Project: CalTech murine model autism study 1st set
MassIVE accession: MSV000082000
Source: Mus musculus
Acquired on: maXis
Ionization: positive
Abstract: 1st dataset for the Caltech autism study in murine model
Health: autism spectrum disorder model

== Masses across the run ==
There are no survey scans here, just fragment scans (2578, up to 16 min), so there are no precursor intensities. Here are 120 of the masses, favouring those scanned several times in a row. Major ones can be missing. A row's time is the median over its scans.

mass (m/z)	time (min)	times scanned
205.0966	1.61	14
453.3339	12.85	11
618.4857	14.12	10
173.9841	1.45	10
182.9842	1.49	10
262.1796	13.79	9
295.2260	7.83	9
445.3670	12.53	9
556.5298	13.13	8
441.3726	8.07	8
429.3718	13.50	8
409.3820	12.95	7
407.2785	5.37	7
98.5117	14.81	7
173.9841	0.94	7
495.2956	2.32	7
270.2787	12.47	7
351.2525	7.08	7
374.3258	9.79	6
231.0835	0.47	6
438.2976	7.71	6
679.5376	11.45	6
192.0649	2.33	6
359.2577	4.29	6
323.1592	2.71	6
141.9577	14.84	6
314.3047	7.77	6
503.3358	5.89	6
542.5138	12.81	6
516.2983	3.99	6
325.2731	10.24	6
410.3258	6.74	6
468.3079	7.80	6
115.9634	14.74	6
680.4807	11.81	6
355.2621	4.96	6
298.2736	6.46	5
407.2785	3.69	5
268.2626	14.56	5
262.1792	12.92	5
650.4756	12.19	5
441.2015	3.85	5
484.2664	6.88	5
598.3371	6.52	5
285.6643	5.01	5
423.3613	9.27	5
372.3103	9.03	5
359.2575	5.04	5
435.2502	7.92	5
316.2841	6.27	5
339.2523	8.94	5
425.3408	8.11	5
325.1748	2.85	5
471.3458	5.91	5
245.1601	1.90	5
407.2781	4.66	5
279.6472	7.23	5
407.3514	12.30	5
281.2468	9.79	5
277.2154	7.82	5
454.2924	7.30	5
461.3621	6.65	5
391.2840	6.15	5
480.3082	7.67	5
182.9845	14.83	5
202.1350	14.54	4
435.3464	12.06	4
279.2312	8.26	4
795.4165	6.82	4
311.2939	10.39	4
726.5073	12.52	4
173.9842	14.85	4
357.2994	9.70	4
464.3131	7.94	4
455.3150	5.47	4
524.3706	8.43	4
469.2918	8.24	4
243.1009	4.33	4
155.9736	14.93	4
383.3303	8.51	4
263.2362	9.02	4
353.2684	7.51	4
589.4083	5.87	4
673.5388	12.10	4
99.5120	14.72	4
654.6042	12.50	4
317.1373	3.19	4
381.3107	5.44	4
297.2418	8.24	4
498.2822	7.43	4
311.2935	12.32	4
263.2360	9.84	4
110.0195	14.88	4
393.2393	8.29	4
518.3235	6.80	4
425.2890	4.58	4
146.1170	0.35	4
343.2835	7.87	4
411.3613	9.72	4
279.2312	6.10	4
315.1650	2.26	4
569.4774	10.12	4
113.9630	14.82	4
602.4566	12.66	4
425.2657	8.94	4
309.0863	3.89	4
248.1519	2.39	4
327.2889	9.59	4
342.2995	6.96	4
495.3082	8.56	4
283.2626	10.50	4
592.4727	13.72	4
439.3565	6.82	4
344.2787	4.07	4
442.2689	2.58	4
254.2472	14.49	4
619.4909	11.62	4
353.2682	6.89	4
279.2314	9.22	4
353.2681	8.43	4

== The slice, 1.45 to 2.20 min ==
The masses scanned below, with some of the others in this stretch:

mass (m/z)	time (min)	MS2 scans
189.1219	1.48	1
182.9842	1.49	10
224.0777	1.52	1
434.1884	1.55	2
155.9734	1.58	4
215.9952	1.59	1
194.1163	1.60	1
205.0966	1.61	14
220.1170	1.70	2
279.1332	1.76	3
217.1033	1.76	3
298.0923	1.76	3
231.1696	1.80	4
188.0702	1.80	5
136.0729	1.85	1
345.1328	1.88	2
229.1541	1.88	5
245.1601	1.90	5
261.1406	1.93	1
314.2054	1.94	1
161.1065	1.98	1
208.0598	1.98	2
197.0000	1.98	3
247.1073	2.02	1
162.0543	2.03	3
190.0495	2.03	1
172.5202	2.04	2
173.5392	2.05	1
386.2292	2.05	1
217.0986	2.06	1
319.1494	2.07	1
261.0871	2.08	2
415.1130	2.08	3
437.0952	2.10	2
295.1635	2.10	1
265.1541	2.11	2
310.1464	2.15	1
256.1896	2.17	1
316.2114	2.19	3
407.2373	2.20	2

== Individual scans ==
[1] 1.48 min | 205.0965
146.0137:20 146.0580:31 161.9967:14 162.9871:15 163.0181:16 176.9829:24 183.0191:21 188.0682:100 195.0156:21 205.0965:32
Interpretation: Ion C11H13N2O2+, likely [M+H]+ of C11H12N2O2; structure open. Much of the strong signal is not assigned to this ion.

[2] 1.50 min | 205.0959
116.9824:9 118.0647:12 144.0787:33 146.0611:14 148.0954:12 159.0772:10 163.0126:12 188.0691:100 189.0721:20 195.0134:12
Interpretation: Best ion formula, uncertain: C11H13N2O2+.
Assigned peaks: 118.0647: C8H8N+ (C3H5NO2 lost); 188.0691: C11H10NO2+ (NH3 lost)
Structure candidates for C11H12N2O2 [M+H]+, most likely first: 2-(1H-indol-3-ylmethylamino)acetic acid, O=C(O)CNCc1c[nH]c2ccccc12 41%; not listed 59%

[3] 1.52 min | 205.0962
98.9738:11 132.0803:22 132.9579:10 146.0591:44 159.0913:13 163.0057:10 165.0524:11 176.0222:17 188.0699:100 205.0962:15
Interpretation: Ion C11H13N2O2+, likely [M+H]+ of C11H12N2O2; structure open.
Assigned peaks: 132.0803: C9H10N+ (C2H3NO2 lost); 146.0591: C9H8NO+ (C2H5NO lost); 159.0913: C10H11N2+ (CH2O2 lost); 188.0699: C11H10NO2+ (NH3 lost); 205.0962: C11H13N2O2+ (precursor)
Structure candidates for C11H12N2O2 [M+H]+, most likely first: Tryptophan, NC(Cc1c[nH]c2ccccc12)C(=O)O 26%; 2-(1H-indol-3-ylmethylamino)acetic acid, O=C(O)CNCc1c[nH]c2ccccc12 3%; not listed 71%

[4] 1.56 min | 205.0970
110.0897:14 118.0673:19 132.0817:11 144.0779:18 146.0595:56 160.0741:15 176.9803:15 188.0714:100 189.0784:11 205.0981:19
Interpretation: Ion C11H13N2O2+, likely [M+H]+ of C11H12N2O2; structure open.

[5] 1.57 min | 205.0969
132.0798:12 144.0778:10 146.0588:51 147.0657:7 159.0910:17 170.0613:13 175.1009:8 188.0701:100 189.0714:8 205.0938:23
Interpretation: [M+H]+ of C11H12N2O2, probably Tryptophan, NC(Cc1c[nH]c2ccccc12)C(=O)O. This scan alone may not settle the call.
Assigned peaks: 132.0798: C9H10N+ (*Cc1c[nH]c2ccccc12); 146.0588: C9H8NO+ (C2H5NO lost); 159.0910: C10H11N2+ tryptophan immonium; 188.0701: C11H10NO2+ (NH3 lost)
Structure candidates for C11H12N2O2 [M+H]+, most likely first: Tryptophan, NC(Cc1c[nH]c2ccccc12)C(=O)O 87%; not listed 13%

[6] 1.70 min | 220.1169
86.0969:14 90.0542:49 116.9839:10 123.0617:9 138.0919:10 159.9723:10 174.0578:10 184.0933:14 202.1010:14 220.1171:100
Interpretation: [M+H]+ of C9H17NO5; best candidate, uncertain: pantothenic acid, CC(C)(CO)C(O)C(=O)NCCC(=O)O.

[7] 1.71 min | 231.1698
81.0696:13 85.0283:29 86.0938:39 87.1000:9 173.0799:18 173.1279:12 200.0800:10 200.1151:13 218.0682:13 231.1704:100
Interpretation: Best ion formula, uncertain: C11H23N2O3+. This scan alone may not settle the call.

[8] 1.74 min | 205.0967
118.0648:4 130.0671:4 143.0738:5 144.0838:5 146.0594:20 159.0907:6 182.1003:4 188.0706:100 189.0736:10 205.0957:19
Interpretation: Ion C11H13N2O2+, likely [M+H]+ of C11H12N2O2; structure open. This scan alone may not settle the call.
Assigned peaks: 146.0594: C9H8NO+ (C2H5NO lost); 159.0907: C10H11N2+ (CH2O2 lost); 188.0706: C11H10NO2+ (NH3 lost); 205.0957: C11H13N2O2+ (precursor)
Structure candidates for C11H12N2O2 [M+H]+, most likely first: Tryptophan, NC(Cc1c[nH]c2ccccc12)C(=O)O 23%; 2-(1H-indol-3-ylmethylamino)acetic acid, O=C(O)CNCc1c[nH]c2ccccc12 5%; not listed 72%

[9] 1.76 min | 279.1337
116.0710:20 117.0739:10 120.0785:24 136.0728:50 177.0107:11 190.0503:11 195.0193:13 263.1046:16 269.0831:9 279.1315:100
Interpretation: Tentatively tyrosyl-proline, NC(Cc1ccc(O)cc1)C(=O)N1CCCC1C(=O)O or a related isomer (C14H18N2O4, [M+H]+).

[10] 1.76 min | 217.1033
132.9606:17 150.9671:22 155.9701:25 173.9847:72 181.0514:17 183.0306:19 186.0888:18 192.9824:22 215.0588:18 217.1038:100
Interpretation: Unknown.

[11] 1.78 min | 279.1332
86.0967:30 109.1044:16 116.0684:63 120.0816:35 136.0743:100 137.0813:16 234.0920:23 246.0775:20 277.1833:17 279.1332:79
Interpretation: Tentatively tyrosyl-proline, NC(Cc1ccc(O)cc1)C(=O)N1CCCC1C(=O)O or a related isomer (C14H18N2O4, [M+H]+).

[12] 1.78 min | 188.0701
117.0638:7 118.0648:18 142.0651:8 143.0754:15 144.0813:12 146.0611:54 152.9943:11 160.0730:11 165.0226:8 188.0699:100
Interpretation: Composition C11H10NO2+; not identified further.

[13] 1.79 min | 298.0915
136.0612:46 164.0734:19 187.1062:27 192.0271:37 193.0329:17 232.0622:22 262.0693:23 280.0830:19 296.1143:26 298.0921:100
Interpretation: Losses from the precursor: 2 H2O to 262.0693. Small ions: 136.0612 C5H6N5+. Possible markers: 136.0612 (protonated adenine).

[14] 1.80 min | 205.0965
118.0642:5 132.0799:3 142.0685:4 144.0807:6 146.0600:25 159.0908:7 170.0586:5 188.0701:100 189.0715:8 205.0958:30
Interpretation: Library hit: Tryptophan; C11H12N2O2; [M+H]+; NC(Cc1c[nH]c2ccccc12)C(=O)O. The spectrum does not separate it from O=C(O)CNCc1c[nH]c2ccccc12. Belongs to Organoheterocyclic compounds / Indoles and derivatives.
Assigned peaks: 118.0642: C8H8N+ (C3H5NO2 lost); 132.0799: C9H10N+ (C2H3NO2 lost); 144.0807: C10H10N+ (CH3NO2 lost); 146.0600: C9H8NO+ (C2H5NO lost); 159.0908: C10H11N2+ (CH2O2 lost); 170.0586: C11H8NO+ (H2O + NH3 lost); 188.0701: C11H10NO2+ (NH3 lost); 205.0958: C11H13N2O2+ (precursor)

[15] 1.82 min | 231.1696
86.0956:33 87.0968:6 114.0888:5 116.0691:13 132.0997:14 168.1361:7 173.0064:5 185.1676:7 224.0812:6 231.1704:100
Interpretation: Ion C11H23N2O3+, likely [M+H]+ of C11H22N2O3; structure open.

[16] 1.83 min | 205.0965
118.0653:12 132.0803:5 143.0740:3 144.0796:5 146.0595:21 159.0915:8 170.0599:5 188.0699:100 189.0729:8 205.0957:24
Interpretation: Neutral formula C11H12N2O2 ([M+H]+); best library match Tryptophan, SMILES NC(Cc1c[nH]c2ccccc12)C(=O)O. The isomer O=C(O)CNCc1c[nH]c2ccccc12 fits about as well.
Assigned peaks: 118.0653: C8H8N+ (C3H5NO2 lost); 132.0803: C9H10N+ (C2H3NO2 lost); 144.0796: C10H10N+ (CH3NO2 lost); 146.0595: C9H8NO+ (C2H5NO lost); 159.0915: C10H11N2+ (CH2O2 lost); 170.0599: C11H8NO+ (H2O + NH3 lost); 188.0699: C11H10NO2+ (NH3 lost); 205.0957: C11H13N2O2+ (precursor)

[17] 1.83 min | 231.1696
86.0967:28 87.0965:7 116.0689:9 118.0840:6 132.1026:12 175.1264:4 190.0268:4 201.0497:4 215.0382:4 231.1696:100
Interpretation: Ion C11H23N2O3+, likely [M+H]+ of C11H22N2O3; structure open.

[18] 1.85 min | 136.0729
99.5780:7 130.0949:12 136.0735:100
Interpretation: Composition C6H11NNaO+; not identified further. Another ion of the same compound would help confirm this.

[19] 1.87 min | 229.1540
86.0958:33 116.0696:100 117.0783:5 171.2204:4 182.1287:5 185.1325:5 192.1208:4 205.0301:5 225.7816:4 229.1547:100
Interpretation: Ion C11H21N2O3+, likely [M+H]+ of C11H20N2O3; structure open. Likely class: Carboxylic acids and derivatives.
Assigned peaks: 86.0958: C5H12N+; 116.0696: C5H10NO2+; 229.1547: C11H21N2O3+ (precursor)
Structure candidates for C11H20N2O3 [M+H]+, most likely first: H-Ile-Pro-OH, CCC(C)C(N)C(=O)N1CCCC1C(=O)O 20%; Leucylproline, CC(C)CC(N)C(=O)N1CCCC1C(=O)O 4%; not listed 76%

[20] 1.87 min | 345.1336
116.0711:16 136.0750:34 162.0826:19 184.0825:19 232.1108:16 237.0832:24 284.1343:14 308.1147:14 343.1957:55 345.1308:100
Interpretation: Small ions: 136.0750 C8H10NO+. Possible markers: 136.0750 (tyrosine immonium).

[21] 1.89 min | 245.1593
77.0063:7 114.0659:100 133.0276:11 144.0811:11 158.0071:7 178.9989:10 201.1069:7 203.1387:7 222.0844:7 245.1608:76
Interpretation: Small ions: 114.0659 C4H8N3O+.

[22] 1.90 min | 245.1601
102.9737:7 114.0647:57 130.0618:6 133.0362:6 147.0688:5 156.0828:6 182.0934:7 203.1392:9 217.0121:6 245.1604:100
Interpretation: Unassigned.

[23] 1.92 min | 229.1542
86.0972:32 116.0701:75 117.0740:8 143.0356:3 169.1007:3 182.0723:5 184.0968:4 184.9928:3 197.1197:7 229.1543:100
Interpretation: Ion C11H21N2O3+, likely [M+H]+ of C11H20N2O3; structure open. Likely class: Carboxylic acids and derivatives.
Assigned peaks: 116.0701: C5H10NO2+; 184.0968: C9H14NO3+ (C2H7N lost); 229.1543: C11H21N2O3+ (precursor)
Structure candidates for C11H20N2O3 [M+H]+, most likely first: H-Ile-Pro-OH, CCC(C)C(N)C(=O)N1CCCC1C(=O)O 14%; Leucylproline, CC(C)CC(N)C(=O)N1CCCC1C(=O)O 9%; not listed 77%

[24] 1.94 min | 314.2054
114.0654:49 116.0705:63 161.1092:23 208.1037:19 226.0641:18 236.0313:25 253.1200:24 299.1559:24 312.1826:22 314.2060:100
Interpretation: Small ions: 116.0705 C5H10NO2+, 114.0654 C4H8N3O+.

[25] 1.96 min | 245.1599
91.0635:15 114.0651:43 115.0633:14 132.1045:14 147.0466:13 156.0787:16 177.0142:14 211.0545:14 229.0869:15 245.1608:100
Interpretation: Small ions: 114.0651 C4H8N3O+.

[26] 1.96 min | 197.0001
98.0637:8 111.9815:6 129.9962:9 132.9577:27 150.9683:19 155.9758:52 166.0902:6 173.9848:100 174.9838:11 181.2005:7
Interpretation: Reads as inorganic or metal-containing ion.

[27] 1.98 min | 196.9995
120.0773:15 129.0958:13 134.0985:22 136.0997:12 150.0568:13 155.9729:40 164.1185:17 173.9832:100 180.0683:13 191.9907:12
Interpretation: Reads as inorganic or metal-containing ion. This scan alone may not settle the call.

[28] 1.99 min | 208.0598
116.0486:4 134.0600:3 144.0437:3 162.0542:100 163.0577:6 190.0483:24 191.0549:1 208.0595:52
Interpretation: Composition C10H10NO4+; not identified further.
Assigned peaks: 162.0542: C9H8NO2+ (CH2O2 lost); 190.0483: C10H8NO3+ (H2O lost); 208.0595: C10H10NO4+ (precursor)

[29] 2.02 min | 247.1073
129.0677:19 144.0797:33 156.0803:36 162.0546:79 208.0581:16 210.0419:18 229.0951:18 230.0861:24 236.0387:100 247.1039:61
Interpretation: Small ions: 156.0803 C11H10N+, 144.0797 C10H10N+.

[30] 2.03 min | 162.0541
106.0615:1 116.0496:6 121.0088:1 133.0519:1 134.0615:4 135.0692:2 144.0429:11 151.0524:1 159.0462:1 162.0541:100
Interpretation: Ion C9H8NO2+, likely [M+H]+ of C9H7NO2; structure open. This scan alone may not settle the call.
Assigned peaks: 116.0496: C8H6N+ (CH2O2 lost); 133.0519: C8H7NO+•; 144.0429: C9H6NO+ (H2O lost); 162.0541: C9H8NO2+ (precursor)
Structure candidates for C9H7NO2 [M+H]+, most likely first: 2,8-Quinolinediol, O=c1ccc2cccc(O)c2[nH]1 12%; 1,5-isoquinolinediol, O=c1[nH]ccc2c(O)cccc12 5%; quinoline-2,6-diol, Oc1ccc2nc(O)ccc2c1 5%; not listed 78%

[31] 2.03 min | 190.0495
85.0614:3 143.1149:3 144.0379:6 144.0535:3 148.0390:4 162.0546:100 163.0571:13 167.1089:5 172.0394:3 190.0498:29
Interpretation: Composition C10H8NO3+; not identified further. Another ion of the same compound would help confirm this.
Assigned peaks: 162.0546: C9H8NO2+ (CO lost); 190.0498: C10H8NO3+ (precursor)

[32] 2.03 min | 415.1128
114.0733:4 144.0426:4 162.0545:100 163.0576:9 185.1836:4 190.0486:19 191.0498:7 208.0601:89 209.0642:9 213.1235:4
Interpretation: Ion C20H19N2O8+, likely [2M+H]+ of C10H9NO4; structure open. Another ion of the same compound would help confirm this.
Assigned peaks: 162.0545: C9H8NO2+; 190.0486: C10H8NO3+; 208.0601: C10H10NO4+

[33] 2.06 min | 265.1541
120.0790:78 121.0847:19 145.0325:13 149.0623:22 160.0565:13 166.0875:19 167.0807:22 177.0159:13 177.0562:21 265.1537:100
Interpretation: Best ion formula, uncertain: C14H21N2O3+.

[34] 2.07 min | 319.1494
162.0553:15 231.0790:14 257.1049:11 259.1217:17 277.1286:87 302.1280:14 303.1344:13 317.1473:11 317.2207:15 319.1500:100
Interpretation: Unknown.

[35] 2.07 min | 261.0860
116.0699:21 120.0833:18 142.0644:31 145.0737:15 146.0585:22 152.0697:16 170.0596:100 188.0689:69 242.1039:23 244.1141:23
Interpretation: Best ion formula, uncertain: C13H13N2O4+.
Assigned peaks: 142.0644: C10H8N+; 146.0585: C9H8NO+; 152.0697: C8H10NO2+; 170.0596: C11H8NO+ (C2H5NO3 lost); 188.0689: C11H10NO2+ (C2H3NO2 lost)
Structure candidates for C13H12N2O4 [M+H]+, most likely first: O=C(O)C1Cc2c([nH]c3ccccc23)C(C(=O)O)N1 43%; not listed 57%

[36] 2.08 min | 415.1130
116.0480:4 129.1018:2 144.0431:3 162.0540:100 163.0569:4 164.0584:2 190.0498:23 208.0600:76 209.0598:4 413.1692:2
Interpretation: Composition C20H19N2O8+; not identified further.
Assigned peaks: 116.0480: C8H6N+; 162.0540: C9H8NO2+; 190.0498: C10H8NO3+; 208.0600: C10H10NO4+

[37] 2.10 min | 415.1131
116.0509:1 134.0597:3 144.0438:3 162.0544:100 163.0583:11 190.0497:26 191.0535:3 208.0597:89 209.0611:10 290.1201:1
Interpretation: Composition C20H19N2O8+; not identified further.
Assigned peaks: 162.0544: C9H8NO2+; 190.0497: C10H8NO3+; 208.0597: C10H10NO4+

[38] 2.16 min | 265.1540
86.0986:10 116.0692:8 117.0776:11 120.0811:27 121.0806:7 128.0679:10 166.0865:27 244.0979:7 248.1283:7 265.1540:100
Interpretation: Best ion formula, uncertain: C14H21N2O3+.

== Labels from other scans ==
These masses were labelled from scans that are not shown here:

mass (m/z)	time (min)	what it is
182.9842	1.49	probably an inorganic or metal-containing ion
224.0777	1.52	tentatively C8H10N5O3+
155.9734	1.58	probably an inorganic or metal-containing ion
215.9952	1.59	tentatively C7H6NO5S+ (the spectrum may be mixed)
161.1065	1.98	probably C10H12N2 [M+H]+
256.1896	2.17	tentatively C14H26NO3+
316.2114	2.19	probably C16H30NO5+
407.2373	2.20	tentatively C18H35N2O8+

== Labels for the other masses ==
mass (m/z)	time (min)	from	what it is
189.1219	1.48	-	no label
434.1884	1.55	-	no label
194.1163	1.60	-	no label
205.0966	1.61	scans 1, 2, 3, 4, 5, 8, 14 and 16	likely Tryptophan, C11H12N2O2 [M+H]+
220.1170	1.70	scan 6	tentatively pantothenic acid, C9H17NO5 [M+H]+
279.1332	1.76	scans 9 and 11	tentatively tyrosyl-proline or an isomer, C14H18N2O4 [M+H]+
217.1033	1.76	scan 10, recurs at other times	no label (perhaps background, or a peak's tail)
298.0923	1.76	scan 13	no label
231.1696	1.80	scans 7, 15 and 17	probably C11H22N2O3 [M+H]+
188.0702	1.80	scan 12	probably C11H10NO2+
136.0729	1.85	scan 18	probably C6H11NNaO+
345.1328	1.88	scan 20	no label
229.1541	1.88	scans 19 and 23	probably C11H20N2O3 [M+H]+
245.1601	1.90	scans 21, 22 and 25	no label
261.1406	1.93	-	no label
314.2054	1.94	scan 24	no label
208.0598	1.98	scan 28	C10H10NO4+
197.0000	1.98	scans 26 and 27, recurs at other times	probably an inorganic or metal-containing ion (perhaps background, or a peak's tail)
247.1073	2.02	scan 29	no label
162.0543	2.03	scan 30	probably C9H7NO2 [M+H]+
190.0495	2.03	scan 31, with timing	probably [M+H-H2O]+ of the molecule that gives 415.1130 (C10H9NO4)
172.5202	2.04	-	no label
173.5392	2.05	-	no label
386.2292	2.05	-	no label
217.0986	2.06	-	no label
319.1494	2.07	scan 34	no label
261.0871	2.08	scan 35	tentatively C13H13N2O4+
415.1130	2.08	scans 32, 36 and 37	probably C10H9NO4 [2M+H]+
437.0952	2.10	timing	probably [2M+Na]+ of the molecule that gives 415.1130 (C10H9NO4)
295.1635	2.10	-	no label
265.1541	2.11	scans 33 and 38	tentatively C14H21N2O3+
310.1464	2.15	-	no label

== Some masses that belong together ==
- At 2.08 min, 3 masses probably come from one molecule, C10H9NO4: 415.1130 [2M+H]+, 190.0495 [M+H-H2O]+ and 437.0952 [2M+Na]+.